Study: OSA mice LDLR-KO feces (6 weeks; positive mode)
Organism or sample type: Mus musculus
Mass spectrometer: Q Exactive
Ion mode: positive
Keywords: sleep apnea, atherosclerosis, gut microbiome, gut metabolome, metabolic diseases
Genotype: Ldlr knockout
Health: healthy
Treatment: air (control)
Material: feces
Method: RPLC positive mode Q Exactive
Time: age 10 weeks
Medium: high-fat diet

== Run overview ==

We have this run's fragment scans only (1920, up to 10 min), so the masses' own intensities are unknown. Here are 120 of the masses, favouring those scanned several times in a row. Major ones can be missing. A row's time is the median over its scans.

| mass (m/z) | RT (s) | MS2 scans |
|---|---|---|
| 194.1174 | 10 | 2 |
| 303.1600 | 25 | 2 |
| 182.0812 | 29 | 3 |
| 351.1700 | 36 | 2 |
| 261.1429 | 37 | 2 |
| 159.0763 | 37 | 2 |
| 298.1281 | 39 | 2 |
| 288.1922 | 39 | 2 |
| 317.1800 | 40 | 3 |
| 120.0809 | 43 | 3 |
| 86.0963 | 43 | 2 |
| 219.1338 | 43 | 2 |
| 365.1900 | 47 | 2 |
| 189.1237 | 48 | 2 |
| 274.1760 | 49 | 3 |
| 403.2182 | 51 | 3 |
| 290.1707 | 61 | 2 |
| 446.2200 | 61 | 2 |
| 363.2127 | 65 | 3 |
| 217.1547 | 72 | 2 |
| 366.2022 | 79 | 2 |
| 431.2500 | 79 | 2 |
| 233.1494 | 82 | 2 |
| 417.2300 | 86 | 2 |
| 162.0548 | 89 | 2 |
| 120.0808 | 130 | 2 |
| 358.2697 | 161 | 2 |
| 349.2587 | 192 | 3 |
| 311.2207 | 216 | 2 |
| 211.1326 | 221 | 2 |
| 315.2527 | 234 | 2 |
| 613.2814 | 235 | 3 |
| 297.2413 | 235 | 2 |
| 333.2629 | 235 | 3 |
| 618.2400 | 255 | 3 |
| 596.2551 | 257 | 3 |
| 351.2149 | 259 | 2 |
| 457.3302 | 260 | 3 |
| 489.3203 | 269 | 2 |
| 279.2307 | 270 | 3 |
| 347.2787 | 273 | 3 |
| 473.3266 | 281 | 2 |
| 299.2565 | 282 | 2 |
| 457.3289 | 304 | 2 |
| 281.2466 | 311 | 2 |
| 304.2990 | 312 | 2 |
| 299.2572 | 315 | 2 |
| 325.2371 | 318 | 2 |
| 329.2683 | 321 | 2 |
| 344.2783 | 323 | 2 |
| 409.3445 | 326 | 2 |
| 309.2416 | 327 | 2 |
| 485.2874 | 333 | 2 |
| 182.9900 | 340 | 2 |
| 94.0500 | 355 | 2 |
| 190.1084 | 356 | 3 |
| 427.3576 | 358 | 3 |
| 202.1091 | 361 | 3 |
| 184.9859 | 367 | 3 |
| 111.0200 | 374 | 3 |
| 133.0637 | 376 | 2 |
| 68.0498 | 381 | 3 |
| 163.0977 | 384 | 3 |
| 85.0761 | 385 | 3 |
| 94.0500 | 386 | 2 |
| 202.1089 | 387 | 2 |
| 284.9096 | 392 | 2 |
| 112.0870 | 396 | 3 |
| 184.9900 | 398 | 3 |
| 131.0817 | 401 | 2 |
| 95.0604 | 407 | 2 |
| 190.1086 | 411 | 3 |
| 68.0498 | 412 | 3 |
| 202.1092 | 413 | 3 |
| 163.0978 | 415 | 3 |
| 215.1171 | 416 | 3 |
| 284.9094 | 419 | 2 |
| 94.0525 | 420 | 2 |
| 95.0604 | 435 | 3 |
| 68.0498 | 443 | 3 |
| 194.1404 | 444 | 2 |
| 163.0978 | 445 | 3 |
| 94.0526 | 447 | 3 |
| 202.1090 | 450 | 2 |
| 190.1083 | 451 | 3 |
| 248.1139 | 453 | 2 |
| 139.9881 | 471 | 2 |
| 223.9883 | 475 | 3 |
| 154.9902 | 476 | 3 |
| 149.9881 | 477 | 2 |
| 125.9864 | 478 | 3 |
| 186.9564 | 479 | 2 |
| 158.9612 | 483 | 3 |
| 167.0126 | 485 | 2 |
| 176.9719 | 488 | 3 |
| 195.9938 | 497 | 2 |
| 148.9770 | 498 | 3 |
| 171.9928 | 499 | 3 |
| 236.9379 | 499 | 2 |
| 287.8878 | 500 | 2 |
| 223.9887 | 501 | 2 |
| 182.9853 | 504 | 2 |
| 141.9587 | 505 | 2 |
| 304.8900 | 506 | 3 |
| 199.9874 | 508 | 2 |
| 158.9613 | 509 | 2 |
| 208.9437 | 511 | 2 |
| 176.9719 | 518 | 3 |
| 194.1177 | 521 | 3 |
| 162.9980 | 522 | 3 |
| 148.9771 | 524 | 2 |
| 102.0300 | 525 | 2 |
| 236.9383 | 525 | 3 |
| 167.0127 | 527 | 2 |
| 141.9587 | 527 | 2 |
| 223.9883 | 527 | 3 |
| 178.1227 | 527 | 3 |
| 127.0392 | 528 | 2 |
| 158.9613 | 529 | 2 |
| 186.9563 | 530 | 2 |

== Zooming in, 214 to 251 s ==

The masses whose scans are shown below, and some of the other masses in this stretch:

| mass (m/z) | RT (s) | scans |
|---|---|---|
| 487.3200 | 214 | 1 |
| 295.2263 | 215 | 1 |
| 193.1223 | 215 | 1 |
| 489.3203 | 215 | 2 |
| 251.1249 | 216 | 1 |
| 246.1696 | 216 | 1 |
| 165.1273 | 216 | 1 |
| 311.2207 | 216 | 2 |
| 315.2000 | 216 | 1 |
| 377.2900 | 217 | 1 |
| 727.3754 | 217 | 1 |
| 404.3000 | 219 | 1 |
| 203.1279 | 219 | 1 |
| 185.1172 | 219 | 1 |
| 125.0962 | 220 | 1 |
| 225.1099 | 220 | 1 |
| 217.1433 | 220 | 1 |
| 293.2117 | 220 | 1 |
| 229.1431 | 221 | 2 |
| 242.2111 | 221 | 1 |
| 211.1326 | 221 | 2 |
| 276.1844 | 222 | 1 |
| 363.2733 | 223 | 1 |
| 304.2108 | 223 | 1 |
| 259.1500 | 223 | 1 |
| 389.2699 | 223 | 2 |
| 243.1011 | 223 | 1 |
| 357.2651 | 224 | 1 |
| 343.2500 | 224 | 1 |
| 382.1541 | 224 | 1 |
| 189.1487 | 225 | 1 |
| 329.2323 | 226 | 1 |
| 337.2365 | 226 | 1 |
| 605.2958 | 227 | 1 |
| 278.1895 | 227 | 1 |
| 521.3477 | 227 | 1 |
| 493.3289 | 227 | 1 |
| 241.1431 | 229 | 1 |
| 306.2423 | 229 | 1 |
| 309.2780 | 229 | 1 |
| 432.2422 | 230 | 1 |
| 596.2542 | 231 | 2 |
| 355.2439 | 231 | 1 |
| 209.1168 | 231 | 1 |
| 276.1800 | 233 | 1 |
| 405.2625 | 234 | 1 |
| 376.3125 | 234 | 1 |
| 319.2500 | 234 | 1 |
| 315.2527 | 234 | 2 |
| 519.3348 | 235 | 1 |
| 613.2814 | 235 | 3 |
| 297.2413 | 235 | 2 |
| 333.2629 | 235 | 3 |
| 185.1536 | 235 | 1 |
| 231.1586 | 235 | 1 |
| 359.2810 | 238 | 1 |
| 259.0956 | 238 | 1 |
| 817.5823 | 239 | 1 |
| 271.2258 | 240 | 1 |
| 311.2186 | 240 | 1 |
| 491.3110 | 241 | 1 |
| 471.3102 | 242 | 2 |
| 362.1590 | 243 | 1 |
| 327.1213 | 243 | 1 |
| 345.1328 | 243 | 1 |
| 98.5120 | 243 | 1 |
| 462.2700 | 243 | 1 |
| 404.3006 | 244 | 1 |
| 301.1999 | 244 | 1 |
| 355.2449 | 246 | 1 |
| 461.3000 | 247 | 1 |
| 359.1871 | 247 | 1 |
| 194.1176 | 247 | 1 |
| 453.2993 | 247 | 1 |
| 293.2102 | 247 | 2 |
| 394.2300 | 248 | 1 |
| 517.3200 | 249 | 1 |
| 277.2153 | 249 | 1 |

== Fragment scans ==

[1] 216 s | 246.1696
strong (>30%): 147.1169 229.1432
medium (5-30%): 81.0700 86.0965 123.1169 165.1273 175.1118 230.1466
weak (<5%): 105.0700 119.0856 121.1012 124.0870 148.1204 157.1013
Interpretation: A weak lead: FA 12:2;O2, C12H20O4, [M+NH4]+. Confidence 0.70.
Peak formulas, by exact mass:
- 81.0700: C6H9+
- 105.0700: C8H9+
- 119.0856: C9H11+
- 123.1169: C9H15+
- 147.1169: C11H15+
- 157.1013: C12H13+
- 165.1273: C11H17O+
- 175.1118: C12H15O+
- 229.1432: C12H21O4+ (loss of NH3)

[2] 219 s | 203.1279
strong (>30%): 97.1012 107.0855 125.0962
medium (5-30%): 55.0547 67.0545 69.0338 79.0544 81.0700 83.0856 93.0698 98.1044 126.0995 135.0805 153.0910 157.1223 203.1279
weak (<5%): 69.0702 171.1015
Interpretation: Tentatively COC(=O)CCCCCCCC(=O)O (C10H18O4, [M+H]+). Confidence 0.57.
Peak formulas, by exact mass:
- 55.0547: C4H7+
- 67.0545: C5H7+
- 69.0338: C4H5O+
- 69.0702: C5H9+
- 79.0544: C6H7+
- 81.0700: C6H9+
- 83.0856: C6H11+
- 93.0698: C7H9+
- 97.1012: C7H13+
- 107.0855: C8H11+
- 125.0962: C8H13O+ (loss of C2H6O3)
- 135.0805: C9H11O+
- 153.0910: C9H13O2+
- 157.1223: C9H17O2+ (loss of CH2O2)
- 171.1015: C9H15O3+ (loss of CH4O)
- 203.1279: C10H19O4+ (precursor)
Ranked candidates for C10H18O4 [M+H]+:
- COC(=O)CCCCCCCC(=O)O, p=57%
- Sebacic acid, O=C(O)CCCCCCCCC(=O)O, p=9%
- not listed, p=34%

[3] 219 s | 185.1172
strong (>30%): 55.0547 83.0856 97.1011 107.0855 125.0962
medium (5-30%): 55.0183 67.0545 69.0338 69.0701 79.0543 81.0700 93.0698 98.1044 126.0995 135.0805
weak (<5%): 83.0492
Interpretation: Elutes with scan 2, and together they fit one molecule, C10H18O4, as [M+H]+ there and [M+H-H2O]+ here. That would make the ion C10H17O3+.
Peak formulas, by exact mass:
- 55.0183: C3H3O+
- 55.0547: C4H7+
- 67.0545: C5H7+
- 69.0338: C4H5O+
- 69.0701: C5H9+
- 79.0543: C6H7+
- 81.0700: C6H9+
- 83.0492: C5H7O+
- 83.0856: C6H11+
- 93.0698: C7H9+ (loss of C3H8O3)
- 97.1011: C7H13+ (loss of C3H4O3)
- 107.0855: C8H11+ (loss of C2H6O3)
- 125.0962: C8H13O+ (loss of C2H4O2)
- 135.0805: C9H11O+

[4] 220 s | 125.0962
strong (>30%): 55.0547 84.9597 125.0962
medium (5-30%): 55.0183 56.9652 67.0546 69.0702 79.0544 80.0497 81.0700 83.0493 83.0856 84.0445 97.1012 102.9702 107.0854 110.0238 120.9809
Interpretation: Tentative composition C8H13O+. Possibly formed in the source.

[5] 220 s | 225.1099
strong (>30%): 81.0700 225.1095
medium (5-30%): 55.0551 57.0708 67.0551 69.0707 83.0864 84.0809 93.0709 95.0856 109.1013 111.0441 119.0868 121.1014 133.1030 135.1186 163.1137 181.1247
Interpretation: Appears at about the same time as scan 2, and the two masses fit one molecule, C10H18O4, as [M+H]+ there and [M+Na]+ here. Without that clue: Low-mass fragments fit 109.1013 C8H13+, 95.0856 C7H11+, 84.0809 C5H10N+, 83.0864 C6H11+, 81.0700 C6H9+, 69.0707 C5H9+, 67.0551 C5H7+, 57.0708 C4H9+, 55.0551 C4H7+. Often a marker: 84.0809 (lysine or pipecolate immonium); isomers are possible.

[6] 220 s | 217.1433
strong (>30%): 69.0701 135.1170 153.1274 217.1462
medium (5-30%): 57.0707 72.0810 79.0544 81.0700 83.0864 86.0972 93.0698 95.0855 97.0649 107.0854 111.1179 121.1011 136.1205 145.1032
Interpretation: Precursor loses CH2O2 + H2O to 153.1274. Low-mass fragments fit 111.1179 C8H15+, 95.0855 C7H11+, 86.0972 C5H12N+, 83.0864 C6H11+, 81.0700 C6H9+, 72.0810 C4H10N+, 69.0701 C5H9+, 57.0707 C4H9+. Tentative formulas, best first: C12H17N4+ 0.10.

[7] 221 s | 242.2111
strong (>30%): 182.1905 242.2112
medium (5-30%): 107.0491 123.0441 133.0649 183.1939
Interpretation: C14H28NO2+; most likely C14H27NO2 as [M+H]+. No structure assigned. Confidence 0.92.
Peak formulas, by exact mass:
- 107.0491: C7H7O+
- 182.1905: C12H24N+ (loss of C2H4O2)
- 242.2112: C14H28NO2+ (precursor)

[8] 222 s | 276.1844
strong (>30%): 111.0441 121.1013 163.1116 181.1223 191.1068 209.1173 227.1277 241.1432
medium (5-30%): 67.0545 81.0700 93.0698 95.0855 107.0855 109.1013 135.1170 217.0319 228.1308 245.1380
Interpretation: Low-mass fragments fit 109.1013 C8H13+, 95.0855 C7H11+, 81.0700 C6H9+, 67.0545 C5H7+.

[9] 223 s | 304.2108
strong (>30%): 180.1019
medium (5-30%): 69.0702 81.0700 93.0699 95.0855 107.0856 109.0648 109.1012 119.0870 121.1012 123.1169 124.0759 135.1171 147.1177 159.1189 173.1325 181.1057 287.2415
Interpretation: Low-mass fragments fit 173.1325 C13H17+, 147.1177 C11H15+, 135.1171 C10H15+, 123.1169 C9H15+, 109.1012 C8H13+, 107.0856 C8H11+, 95.0855 C7H11+, 93.0699 C7H9+, 81.0700 C6H9+, 69.0702 C5H9+. Tentative formulas, best first: C15H30NO5+ 0.16.

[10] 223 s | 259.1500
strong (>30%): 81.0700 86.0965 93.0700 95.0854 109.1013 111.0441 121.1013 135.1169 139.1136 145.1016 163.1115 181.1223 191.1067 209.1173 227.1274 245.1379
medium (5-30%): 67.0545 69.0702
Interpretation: Low-mass fragments fit 145.1016 C11H13+, 135.1169 C10H15+, 109.1013 C8H13+, 95.0854 C7H11+, 93.0700 C7H9+, 81.0700 C6H9+, 69.0702 C5H9+, 67.0545 C5H7+.

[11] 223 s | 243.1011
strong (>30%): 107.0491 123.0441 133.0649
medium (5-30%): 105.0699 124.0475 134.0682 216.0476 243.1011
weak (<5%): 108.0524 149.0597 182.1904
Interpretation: [M+H]+, C15H14O3, Oc1ccc(C2COc3cc(O)ccc3C2)cc1, Equol [level 2]. Belongs to Phenylpropanoids and polyketides / Isoflavonoids.
Peak formulas, by exact mass:
- 105.0699: C8H9+
- 107.0491: C7H7O+ hydroxybenzyl
- 123.0441: C7H7O2+
- 133.0649: C9H9O+
- 149.0597: C9H9O2+ (loss of C6H6O)
- 243.1011: C15H15O3+ (precursor)

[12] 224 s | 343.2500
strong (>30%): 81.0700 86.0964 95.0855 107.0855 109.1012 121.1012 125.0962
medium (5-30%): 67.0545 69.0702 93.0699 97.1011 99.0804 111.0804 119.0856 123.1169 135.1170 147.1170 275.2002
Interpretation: Low-mass fragments fit 135.1170 C10H15+, 123.1169 C9H15+, 119.0856 C9H11+, 109.1012 C8H13+, 107.0855 C8H11+, 97.1011 C7H13+, 95.0855 C7H11+, 93.0699 C7H9+, 86.0964 C5H12N+, 81.0700 C6H9+, 69.0702 C5H9+, 67.0545 C5H7+. Often a marker: 86.0964 (leucine or isoleucine immonium); isomers are possible.

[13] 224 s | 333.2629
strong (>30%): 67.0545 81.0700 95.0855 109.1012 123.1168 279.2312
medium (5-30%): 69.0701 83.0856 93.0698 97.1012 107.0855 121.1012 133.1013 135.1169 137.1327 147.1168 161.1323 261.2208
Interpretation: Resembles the [M+H]+ spectrum of 13,14-dihydro Prostaglandin F1-alpha (CCCCCC(O)CCC1C(O)CC(O)C1CCCCCCC(=O)O, m/z 359.2792); the precursor differs by -C2H2. So [M+H]+ of C18H36O5. Reads as C2H2 fewer. The formula is firmer than the structure.
Peak formulas, by exact mass:
- 67.0545: C5H7+
- 69.0701: C5H9+
- 81.0700: C6H9+
- 83.0856: C6H11+
- 93.0698: C7H9+
- 95.0855: C7H11+
- 97.1012: C7H13+
- 107.0855: C8H11+
- 109.1012: C8H13+
- 123.1168: C9H15+
- 133.1013: C10H13+
- 135.1169: C10H15+
- 137.1327: C10H17+
- 147.1168: C11H15+
- 161.1323: C12H17+
- 261.2208: C18H29O+
- 279.2312: C18H31O2+ (loss of 3 H2O)

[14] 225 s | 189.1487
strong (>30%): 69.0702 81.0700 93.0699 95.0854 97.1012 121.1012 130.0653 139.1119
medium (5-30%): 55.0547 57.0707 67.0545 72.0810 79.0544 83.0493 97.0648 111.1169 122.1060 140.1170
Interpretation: C10H21O3+; most likely C10H20O3 as [M+H]+. No structure assigned. Confidence 0.96. Class: Fatty Acyls.
Peak formulas, by exact mass:
- 55.0547: C4H7+
- 57.0707: C4H9+
- 67.0545: C5H7+
- 69.0702: C5H9+
- 79.0544: C6H7+
- 81.0700: C6H9+
- 83.0493: C5H7O+
- 93.0699: C7H9+
- 95.0854: C7H11+
- 97.0648: C6H9O+
- 97.1012: C7H13+ (loss of C3H8O3)
- 111.1169: C8H15+ (loss of C2H6O3)
- 139.1119: C9H15O+
Ranked candidates for C10H20O3 [M+H]+:
- Methyl 9-hydroxynonanoate, COC(=O)CCCCCCCCO, p=29%
- not listed, p=71%

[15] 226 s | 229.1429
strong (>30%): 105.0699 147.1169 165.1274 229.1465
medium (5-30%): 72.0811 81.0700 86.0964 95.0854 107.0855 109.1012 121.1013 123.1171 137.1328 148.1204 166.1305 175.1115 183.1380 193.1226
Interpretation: Appears at about the same time as scan 1, and together they fit one molecule, C12H20O4, as [M+NH4]+ there and [M+H]+ here. Without that clue: Precursor loses 2 H2O to 193.1226, CH2O2 to 183.1380, 3 H2O to 175.1115, CH2O2 + H2O to 165.1274. Low-mass fragments fit 137.1328 C10H17+, 123.1171 C9H15+, 109.1012 C8H13+, 107.0855 C8H11+, 95.0854 C7H11+, 86.0964 C5H12N+, 81.0700 C6H9+, 72.0811 C4H10N+. Often a marker: 86.0964 (leucine or isoleucine immonium); isomers are possible.

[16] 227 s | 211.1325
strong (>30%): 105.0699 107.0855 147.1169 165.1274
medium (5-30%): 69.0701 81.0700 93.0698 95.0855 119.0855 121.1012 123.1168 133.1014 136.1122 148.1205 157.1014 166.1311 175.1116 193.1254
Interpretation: Level 3: related to FA 12:2;O2, with -H2O (-18.0106 Da). That gives C12H19O3+. The scaffold is a hypothesis.
Peak formulas, by exact mass:
- 69.0701: C5H9+
- 81.0700: C6H9+
- 93.0698: C7H9+
- 95.0855: C7H11+
- 105.0699: C8H9+
- 107.0855: C8H11+
- 119.0855: C9H11+ (loss of C3H8O3)
- 123.1168: C9H15+ (loss of C3H4O3)
- 133.1014: C10H13+ (loss of C2H6O3)
- 147.1169: C11H15+ (loss of CH2O2 + H2O)
- 157.1014: C12H13+ (loss of 3 H2O)
- 165.1274: C11H17O+ (loss of CH2O2)
- 175.1116: C12H15O+ (loss of 2 H2O)

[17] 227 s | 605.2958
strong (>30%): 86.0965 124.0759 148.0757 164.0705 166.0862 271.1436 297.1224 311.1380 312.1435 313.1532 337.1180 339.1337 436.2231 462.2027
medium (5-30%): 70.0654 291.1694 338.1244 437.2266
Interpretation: C33H41N4O7+; most likely C33H40N4O7 as [M+H]+. No structure assigned. Confidence 0.97. Class: Tetrapyrroles and derivatives.
Peak formulas, by exact mass:
- 70.0654: C4H8N+
- 86.0965: C5H12N+
- 124.0759: C7H10NO+
- 148.0757: C9H10NO+
- 164.0705: C9H10NO2+
- 166.0862: C9H12NO2+
- 271.1436: C16H19N2O2+
- 291.1694: C16H23N2O3+
- 297.1224: C17H17N2O3+
- 311.1380: C18H19N2O3+
- 337.1180: C19H17N2O4+
- 338.1244: C16H20NO7+
- 339.1337: C19H19N2O4+
- 436.2231: C25H30N3O4+

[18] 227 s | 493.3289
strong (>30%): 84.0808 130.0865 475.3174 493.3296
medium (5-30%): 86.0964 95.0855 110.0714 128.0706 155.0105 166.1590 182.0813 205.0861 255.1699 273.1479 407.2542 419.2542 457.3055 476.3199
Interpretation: C27H45N2O6+; most likely C27H44N2O6 as [M+H]+. No structure assigned. Confidence 0.75.
Peak formulas, by exact mass:
- 84.0808: C5H10N+
- 86.0964: C5H12N+
- 95.0855: C7H11+
- 128.0706: C6H10NO2+
- 130.0865: C6H12NO2+
- 166.1590: C11H20N+
- 182.0813: C9H12NO3+
- 205.0861: C12H13O3+
- 255.1699: C13H23N2O3+
- 273.1479: C17H21O3+
- 407.2542: C22H35N2O5+ (loss of C5H10O)
- 419.2542: C23H35N2O5+ (loss of C4H10O)
- 457.3055: C27H41N2O4+ (loss of 2 H2O)
- 475.3174: C27H43N2O5+ (loss of H2O)
- 493.3296: C27H45N2O6+ (precursor)

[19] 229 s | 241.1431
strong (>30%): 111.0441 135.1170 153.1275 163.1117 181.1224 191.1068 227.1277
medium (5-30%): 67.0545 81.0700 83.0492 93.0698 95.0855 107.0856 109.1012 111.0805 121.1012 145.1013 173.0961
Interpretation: C13H21O4+; most likely C13H20O4 as [M+H]+. No structure assigned. Confidence 0.71.
Peak formulas, by exact mass:
- 67.0545: C5H7+
- 81.0700: C6H9+
- 83.0492: C5H7O+
- 93.0698: C7H9+
- 95.0855: C7H11+
- 107.0856: C8H11+
- 109.1012: C8H13+
- 111.0441: C6H7O2+
- 111.0805: C7H11O+
- 135.1170: C10H15+
- 145.1013: C11H13+
- 153.1275: C10H17O+ (loss of C3H4O3)
- 163.1117: C11H15O+ (loss of C2H6O3)
- 173.0961: C12H13O+
- 181.1224: C11H17O2+ (loss of C2H4O2)
- 191.1068: C12H15O2+
- 227.1277: C12H19O4+ (loss of CH2)
Ranked candidates for C13H20O4 [M+H]+:
- methyl 7-(3-hydroxy-5-oxocyclopenten-1-yl)heptanoate, COC(=O)CCCCCCC1=CC(O)CC1=O, p=9%
- methyl 7-(2,5-dioxocyclopentyl)heptanoate, COC(=O)CCCCCCC1C(=O)CCC1=O, p=9%
- methyl 7-(2-methyl-5-oxo-2H-furan-4-yl)heptanoate, COC(=O)CCCCCCC1=CC(C)OC1=O, p=4%
- methyl 7-(4-hydroxy-5-oxocyclopenten-1-yl)heptanoate, COC(=O)CCCCCCC1=CCC(O)C1=O, p=4%
- not listed, p=74%

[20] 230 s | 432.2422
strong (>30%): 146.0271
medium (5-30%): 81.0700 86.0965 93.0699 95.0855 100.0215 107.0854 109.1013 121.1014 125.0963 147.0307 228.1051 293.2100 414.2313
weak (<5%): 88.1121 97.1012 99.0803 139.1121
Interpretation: Tentative formulas, best first: C21H38NO6S+ 0.73. If right, neutral C21H37NO6S, [M+H]+. If C21H38NO6S+: assigned product ions: 414.2313 C21H36NO5S+, 293.2100 C18H29O3+, 228.1051 C11H18NO2S+, 146.0271 C5H8NO2S+, 139.1121 C9H15O+, 125.0963 C8H13O+, 109.1013 C8H13+, 107.0854 C8H11+, 100.0215 C4H6NS+, 99.0803 C6H11O+, 97.1012 C7H13+, 95.0855 C7H11+, 93.0699 C7H9+, 88.1121 C5H14N+, 86.0965 C5H12N+, 81.0700 C6H9+.

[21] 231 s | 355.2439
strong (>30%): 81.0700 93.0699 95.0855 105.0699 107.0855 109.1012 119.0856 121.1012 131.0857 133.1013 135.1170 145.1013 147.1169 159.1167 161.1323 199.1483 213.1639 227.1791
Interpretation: Appears at about the same time as scan 13, and the two masses fit one molecule, C18H36O5, as [M+H]+ there and [M+Na]+ here. Without that clue: Low-mass fragments fit 161.1323 C12H17+, 159.1167 C12H15+, 147.1169 C11H15+, 145.1013 C11H13+, 135.1170 C10H15+, 133.1013 C10H13+, 131.0857 C10H11+, 119.0856 C9H11+, 109.1012 C8H13+, 107.0855 C8H11+, 105.0699 C8H9+, 95.0855 C7H11+, 93.0699 C7H9+, 81.0700 C6H9+. Tentative formulas, best first: C27H31+ 0.11.

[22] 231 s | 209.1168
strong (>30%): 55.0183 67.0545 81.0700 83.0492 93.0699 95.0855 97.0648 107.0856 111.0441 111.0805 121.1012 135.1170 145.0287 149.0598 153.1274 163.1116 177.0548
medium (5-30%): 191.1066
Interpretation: The ion is C12H17O3+. A better scan would help confirm this. Confidence 0.98.
Peak formulas, by exact mass:
- 55.0183: C3H3O+
- 67.0545: C5H7+
- 81.0700: C6H9+
- 83.0492: C5H7O+
- 93.0699: C7H9+
- 95.0855: C7H11+
- 97.0648: C6H9O+
- 107.0856: C8H11+
- 111.0441: C6H7O2+ (loss of C6H10O)
- 111.0805: C7H11O+ (loss of C5H6O2)
- 135.1170: C10H15+ (loss of C2H2O3)
- 149.0598: C9H9O2+ (loss of C3H8O)
- 153.1274: C10H17O+ (loss of C2O2)
- 163.1116: C11H15O+ (loss of CH2O2)
- 191.1066: C12H15O2+ (loss of H2O)

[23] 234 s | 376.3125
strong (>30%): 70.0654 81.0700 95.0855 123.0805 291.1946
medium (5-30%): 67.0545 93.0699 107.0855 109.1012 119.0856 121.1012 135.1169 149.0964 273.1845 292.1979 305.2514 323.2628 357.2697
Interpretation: Low-mass fragments fit 135.1169 C10H15+, 119.0856 C9H11+, 109.1012 C8H13+, 107.0855 C8H11+, 95.0855 C7H11+, 93.0699 C7H9+, 81.0700 C6H9+, 70.0654 C4H8N+, 67.0545 C5H7+. Often a marker: 70.0654 (proline immonium); isomers are possible.

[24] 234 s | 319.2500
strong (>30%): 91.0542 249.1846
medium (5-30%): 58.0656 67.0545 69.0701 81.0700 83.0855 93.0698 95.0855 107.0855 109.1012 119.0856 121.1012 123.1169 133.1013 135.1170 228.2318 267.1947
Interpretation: Low-mass fragments fit 119.0856 C9H11+, 109.1012 C8H13+, 107.0855 C8H11+, 95.0855 C7H11+, 93.0698 C7H9+, 91.0542 C7H7+, 83.0855 C6H11+, 81.0700 C6H9+, 69.0701 C5H9+, 67.0545 C5H7+, 58.0656 C3H8N+. Often a marker: 91.0542 (benzyl or tropylium); isomers are possible.

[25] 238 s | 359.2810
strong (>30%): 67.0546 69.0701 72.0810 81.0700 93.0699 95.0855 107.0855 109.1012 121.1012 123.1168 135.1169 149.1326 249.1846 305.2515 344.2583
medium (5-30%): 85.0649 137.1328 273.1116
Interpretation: Precursor loses 3 H2O to 305.2515. Low-mass fragments fit 149.1326 C11H17+, 137.1328 C10H17+, 135.1169 C10H15+, 123.1168 C9H15+, 109.1012 C8H13+, 107.0855 C8H11+, 95.0855 C7H11+, 93.0699 C7H9+, 81.0700 C6H9+, 72.0810 C4H10N+, 69.0701 C5H9+, 67.0546 C5H7+.

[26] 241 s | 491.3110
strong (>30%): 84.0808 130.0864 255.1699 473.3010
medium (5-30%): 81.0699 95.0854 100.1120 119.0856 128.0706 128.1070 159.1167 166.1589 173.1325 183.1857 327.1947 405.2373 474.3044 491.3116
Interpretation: Tentative composition C27H43N2O6+. Confidence 0.77.
Peak formulas, by exact mass:
- 81.0699: C6H9+
- 84.0808: C5H10N+
- 95.0854: C7H11+
- 100.1120: C6H14N+
- 119.0856: C9H11+
- 128.0706: C6H10NO2+
- 128.1070: C7H14NO+
- 130.0864: C6H12NO2+
- 159.1167: C12H15+
- 166.1589: C11H20N+
- 173.1325: C13H17+
- 183.1857: C11H23N2+
- 255.1699: C13H23N2O3+
- 327.1947: C21H27O3+
- 405.2373: C22H33N2O5+ (loss of C5H10O)
- 473.3010: C27H41N2O5+ (loss of H2O)
- 491.3116: C27H43N2O6+ (precursor)

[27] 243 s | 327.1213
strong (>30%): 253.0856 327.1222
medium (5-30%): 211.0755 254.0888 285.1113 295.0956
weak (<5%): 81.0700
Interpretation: C19H19O5+; most likely C19H18O5 as [M+H]+. No structure assigned. Confidence 0.80.
Peak formulas, by exact mass:
- 81.0700: C6H9+
- 211.0755: C14H11O2+
- 253.0856: C16H13O3+ (loss of C3H6O2)
- 285.1113: C17H17O4+ (loss of C2H2O)
- 295.0956: C18H15O4+ (loss of CH4O)
- 327.1222: C19H19O5+ (precursor)

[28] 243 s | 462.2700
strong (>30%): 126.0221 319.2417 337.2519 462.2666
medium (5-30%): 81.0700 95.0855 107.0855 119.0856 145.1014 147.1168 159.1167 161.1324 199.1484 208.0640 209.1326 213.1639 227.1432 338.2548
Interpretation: Tentative composition C26H40NO4S+. Confidence 0.64.
Peak formulas, by exact mass:
- 81.0700: C6H9+
- 95.0855: C7H11+
- 107.0855: C8H11+
- 119.0856: C9H11+
- 126.0221: C2H8NO3S+
- 145.1014: C11H13+
- 147.1168: C11H15+
- 159.1167: C12H15+
- 161.1324: C12H17+
- 199.1484: C15H19+
- 208.0640: C7H14NO4S+
- 209.1326: C16H17+
- 213.1639: C16H21+
- 227.1432: C16H19O+
- 319.2417: C24H31+
- 337.2519: C24H33O+
- 462.2666: C26H40NO4S+ (precursor)

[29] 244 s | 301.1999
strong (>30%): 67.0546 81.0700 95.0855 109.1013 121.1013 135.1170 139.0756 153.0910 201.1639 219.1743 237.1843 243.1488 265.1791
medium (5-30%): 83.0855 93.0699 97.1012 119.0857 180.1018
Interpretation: Precursor loses 2 H2O to 265.1791, CH2O2 + H2O to 237.1843. Low-mass fragments fit 135.1170 C10H15+, 119.0857 C9H11+, 109.1013 C8H13+, 97.1012 C7H13+, 95.0855 C7H11+, 93.0699 C7H9+, 83.0855 C6H11+, 81.0700 C6H9+, 67.0546 C5H7+.

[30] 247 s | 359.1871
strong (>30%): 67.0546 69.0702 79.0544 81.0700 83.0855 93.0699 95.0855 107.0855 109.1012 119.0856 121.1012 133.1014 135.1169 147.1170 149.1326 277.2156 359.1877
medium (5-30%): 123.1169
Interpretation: Low-mass fragments fit 149.1326 C11H17+, 147.1170 C11H15+, 135.1169 C10H15+, 133.1014 C10H13+, 123.1169 C9H15+, 119.0856 C9H11+, 109.1012 C8H13+, 107.0855 C8H11+, 95.0855 C7H11+, 93.0699 C7H9+, 83.0855 C6H11+, 81.0700 C6H9+, 79.0544 C6H7+, 69.0702 C5H9+, 67.0546 C5H7+.

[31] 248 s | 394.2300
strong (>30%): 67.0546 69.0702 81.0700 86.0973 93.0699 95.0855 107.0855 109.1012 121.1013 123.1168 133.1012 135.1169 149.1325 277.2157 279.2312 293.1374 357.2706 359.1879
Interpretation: Low-mass fragments fit 149.1325 C11H17+, 135.1169 C10H15+, 133.1012 C10H13+, 123.1168 C9H15+, 109.1012 C8H13+, 107.0855 C8H11+, 95.0855 C7H11+, 93.0699 C7H9+, 86.0973 C5H12N+, 81.0700 C6H9+, 69.0702 C5H9+, 67.0546 C5H7+. Often a marker: 86.0973 (leucine or isoleucine immonium); isomers are possible.

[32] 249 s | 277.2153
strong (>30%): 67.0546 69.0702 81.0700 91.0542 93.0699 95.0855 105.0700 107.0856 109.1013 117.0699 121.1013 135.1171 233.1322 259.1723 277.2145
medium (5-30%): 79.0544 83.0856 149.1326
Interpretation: Low-mass fragments fit 149.1326 C11H17+, 135.1171 C10H15+, 117.0699 C9H9+, 109.1013 C8H13+, 107.0856 C8H11+, 105.0700 C8H9+, 95.0855 C7H11+, 93.0699 C7H9+, 91.0542 C7H7+, 83.0856 C6H11+, 81.0700 C6H9+, 79.0544 C6H7+, 69.0702 C5H9+, 67.0546 C5H7+. Often a marker: 91.0542 (benzyl or tropylium); isomers are possible.

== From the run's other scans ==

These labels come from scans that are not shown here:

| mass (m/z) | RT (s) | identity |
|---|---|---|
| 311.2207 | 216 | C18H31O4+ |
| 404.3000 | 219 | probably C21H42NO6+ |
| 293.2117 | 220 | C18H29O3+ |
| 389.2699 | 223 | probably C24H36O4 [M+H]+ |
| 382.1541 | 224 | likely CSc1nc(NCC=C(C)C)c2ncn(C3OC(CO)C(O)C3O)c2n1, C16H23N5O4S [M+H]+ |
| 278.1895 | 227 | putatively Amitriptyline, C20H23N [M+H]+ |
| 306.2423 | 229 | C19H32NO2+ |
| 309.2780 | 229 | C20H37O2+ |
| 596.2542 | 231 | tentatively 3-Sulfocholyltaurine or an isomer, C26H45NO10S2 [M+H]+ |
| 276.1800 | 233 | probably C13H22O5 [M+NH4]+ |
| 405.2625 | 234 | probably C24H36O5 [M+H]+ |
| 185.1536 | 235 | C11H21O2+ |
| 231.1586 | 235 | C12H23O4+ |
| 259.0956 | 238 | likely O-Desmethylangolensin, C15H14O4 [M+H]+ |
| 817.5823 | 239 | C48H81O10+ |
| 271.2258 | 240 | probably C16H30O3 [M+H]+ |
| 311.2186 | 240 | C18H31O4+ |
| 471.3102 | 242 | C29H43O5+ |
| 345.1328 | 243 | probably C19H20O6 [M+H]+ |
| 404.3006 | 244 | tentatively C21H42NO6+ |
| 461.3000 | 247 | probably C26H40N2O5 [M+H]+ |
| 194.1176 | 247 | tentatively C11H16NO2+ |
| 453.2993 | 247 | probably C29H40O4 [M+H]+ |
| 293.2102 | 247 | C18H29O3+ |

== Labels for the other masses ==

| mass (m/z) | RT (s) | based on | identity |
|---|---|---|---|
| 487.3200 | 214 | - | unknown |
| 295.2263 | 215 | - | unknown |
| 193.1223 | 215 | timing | probably [M+H-2H2O]+ of the molecule that gives 246.1696 (tentatively FA 12:2;O2) |
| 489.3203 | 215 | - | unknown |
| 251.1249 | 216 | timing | probably [M+Na]+ of the molecule that gives 246.1696 (tentatively FA 12:2;O2) |
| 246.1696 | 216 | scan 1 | tentatively FA 12:2;O2, C12H20O4 [M+NH4]+ |
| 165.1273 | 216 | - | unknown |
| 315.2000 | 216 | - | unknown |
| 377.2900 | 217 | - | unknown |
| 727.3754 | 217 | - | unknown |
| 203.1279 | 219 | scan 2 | tentatively COC(=O)CCCCCCCC(=O)O, C10H18O4 [M+H]+ |
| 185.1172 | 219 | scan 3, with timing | probably [M+H-H2O]+ of the molecule that gives 203.1279 (tentatively COC(=O)CCCCCCCC(=O)O) |
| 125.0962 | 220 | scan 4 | tentatively C8H13O+ |
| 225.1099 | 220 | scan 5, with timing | probably [M+Na]+ of the molecule that gives 203.1279 (tentatively COC(=O)CCCCCCCC(=O)O) |
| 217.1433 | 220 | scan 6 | unknown |
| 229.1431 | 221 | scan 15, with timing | probably [M+H]+ of the molecule that gives 246.1696 (tentatively FA 12:2;O2) |
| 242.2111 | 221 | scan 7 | probably C14H27NO2 [M+H]+ |
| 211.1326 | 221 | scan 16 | C12H19O3+ |
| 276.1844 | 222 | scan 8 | unknown |
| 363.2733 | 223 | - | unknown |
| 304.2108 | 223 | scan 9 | unknown |
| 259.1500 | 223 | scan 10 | unknown |
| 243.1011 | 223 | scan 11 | putatively Equol, C15H14O3 [M+H]+ |
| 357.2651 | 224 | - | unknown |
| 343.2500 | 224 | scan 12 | unknown |
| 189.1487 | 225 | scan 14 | probably C10H20O3 [M+H]+ |
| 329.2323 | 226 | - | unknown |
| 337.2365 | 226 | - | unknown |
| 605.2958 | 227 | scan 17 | probably C33H40N4O7 [M+H]+ |
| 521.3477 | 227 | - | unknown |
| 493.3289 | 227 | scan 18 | probably C27H44N2O6 [M+H]+ |
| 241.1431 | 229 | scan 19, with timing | probably [M+H-H2O]+ of the molecule that gives 276.1800 (C13H22O5) |
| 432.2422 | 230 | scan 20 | unknown |
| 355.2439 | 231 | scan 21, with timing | probably [M+Na]+ of the molecule that gives 333.2629 (C18H36O5) |
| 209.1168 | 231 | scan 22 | probably C12H17O3+ |
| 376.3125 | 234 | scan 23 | unknown |
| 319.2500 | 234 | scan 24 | unknown |
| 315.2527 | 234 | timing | probably [M+H-H2O]+ of the molecule that gives 333.2629 (C18H36O5) |
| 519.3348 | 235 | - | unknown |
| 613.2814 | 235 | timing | probably [M+NH4]+ of the molecule that gives 596.2542 (tentatively 3-Sulfocholyltaurine or an isomer) |
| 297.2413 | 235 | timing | probably [M+H-2H2O]+ of the molecule that gives 333.2629 (C18H36O5) |
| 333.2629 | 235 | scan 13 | probably C18H36O5 [M+H]+ |
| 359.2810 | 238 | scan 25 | unknown |
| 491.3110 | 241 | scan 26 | tentatively C27H43N2O6+ |
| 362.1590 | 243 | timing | probably [M+NH4]+ of the molecule that gives 345.1328 (C19H20O6) |
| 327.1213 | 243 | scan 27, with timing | probably [M+H-H2O]+ of the molecule that gives 345.1328 (C19H20O6) |
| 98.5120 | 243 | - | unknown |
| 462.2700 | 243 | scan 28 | tentatively C26H40NO4S+ |
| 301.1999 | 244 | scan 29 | unknown |
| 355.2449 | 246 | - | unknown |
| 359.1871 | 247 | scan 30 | unknown |
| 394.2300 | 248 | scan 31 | unknown |
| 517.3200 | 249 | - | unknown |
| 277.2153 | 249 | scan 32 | unknown |

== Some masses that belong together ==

- At 216 s, 4 masses probably come from one molecule, tentatively FA 12:2;O2 (C12H20O4): 246.1696 [M+NH4]+, 229.1431 [M+H]+, 251.1249 [M+Na]+ and 193.1223 [M+H-2H2O]+.
- At 219 s, 3 masses probably come from one molecule, tentatively COC(=O)CCCCCCCC(=O)O (C10H18O4): 203.1279 [M+H]+, 225.1099 [M+Na]+ and 185.1172 [M+H-H2O]+.
- At 231 s, 2 masses probably come from one molecule, tentatively 3-Sulfocholyltaurine or an isomer (C26H45NO10S2): 596.2542 [M+H]+ and 613.2814 [M+NH4]+.
- At 233 s, 2 masses probably come from one molecule, C13H22O5: 276.1800 [M+NH4]+ and 241.1431 [M+H-H2O]+.
- At 235 s, 4 masses probably come from one molecule, C18H36O5: 333.2629 [M+H]+, 355.2439 [M+Na]+, 315.2527 [M+H-H2O]+ and 297.2413 [M+H-2H2O]+.
- At 243 s, 3 masses probably come from one molecule, C19H20O6: 345.1328 [M+H]+, 362.1590 [M+NH4]+ and 327.1213 [M+H-H2O]+.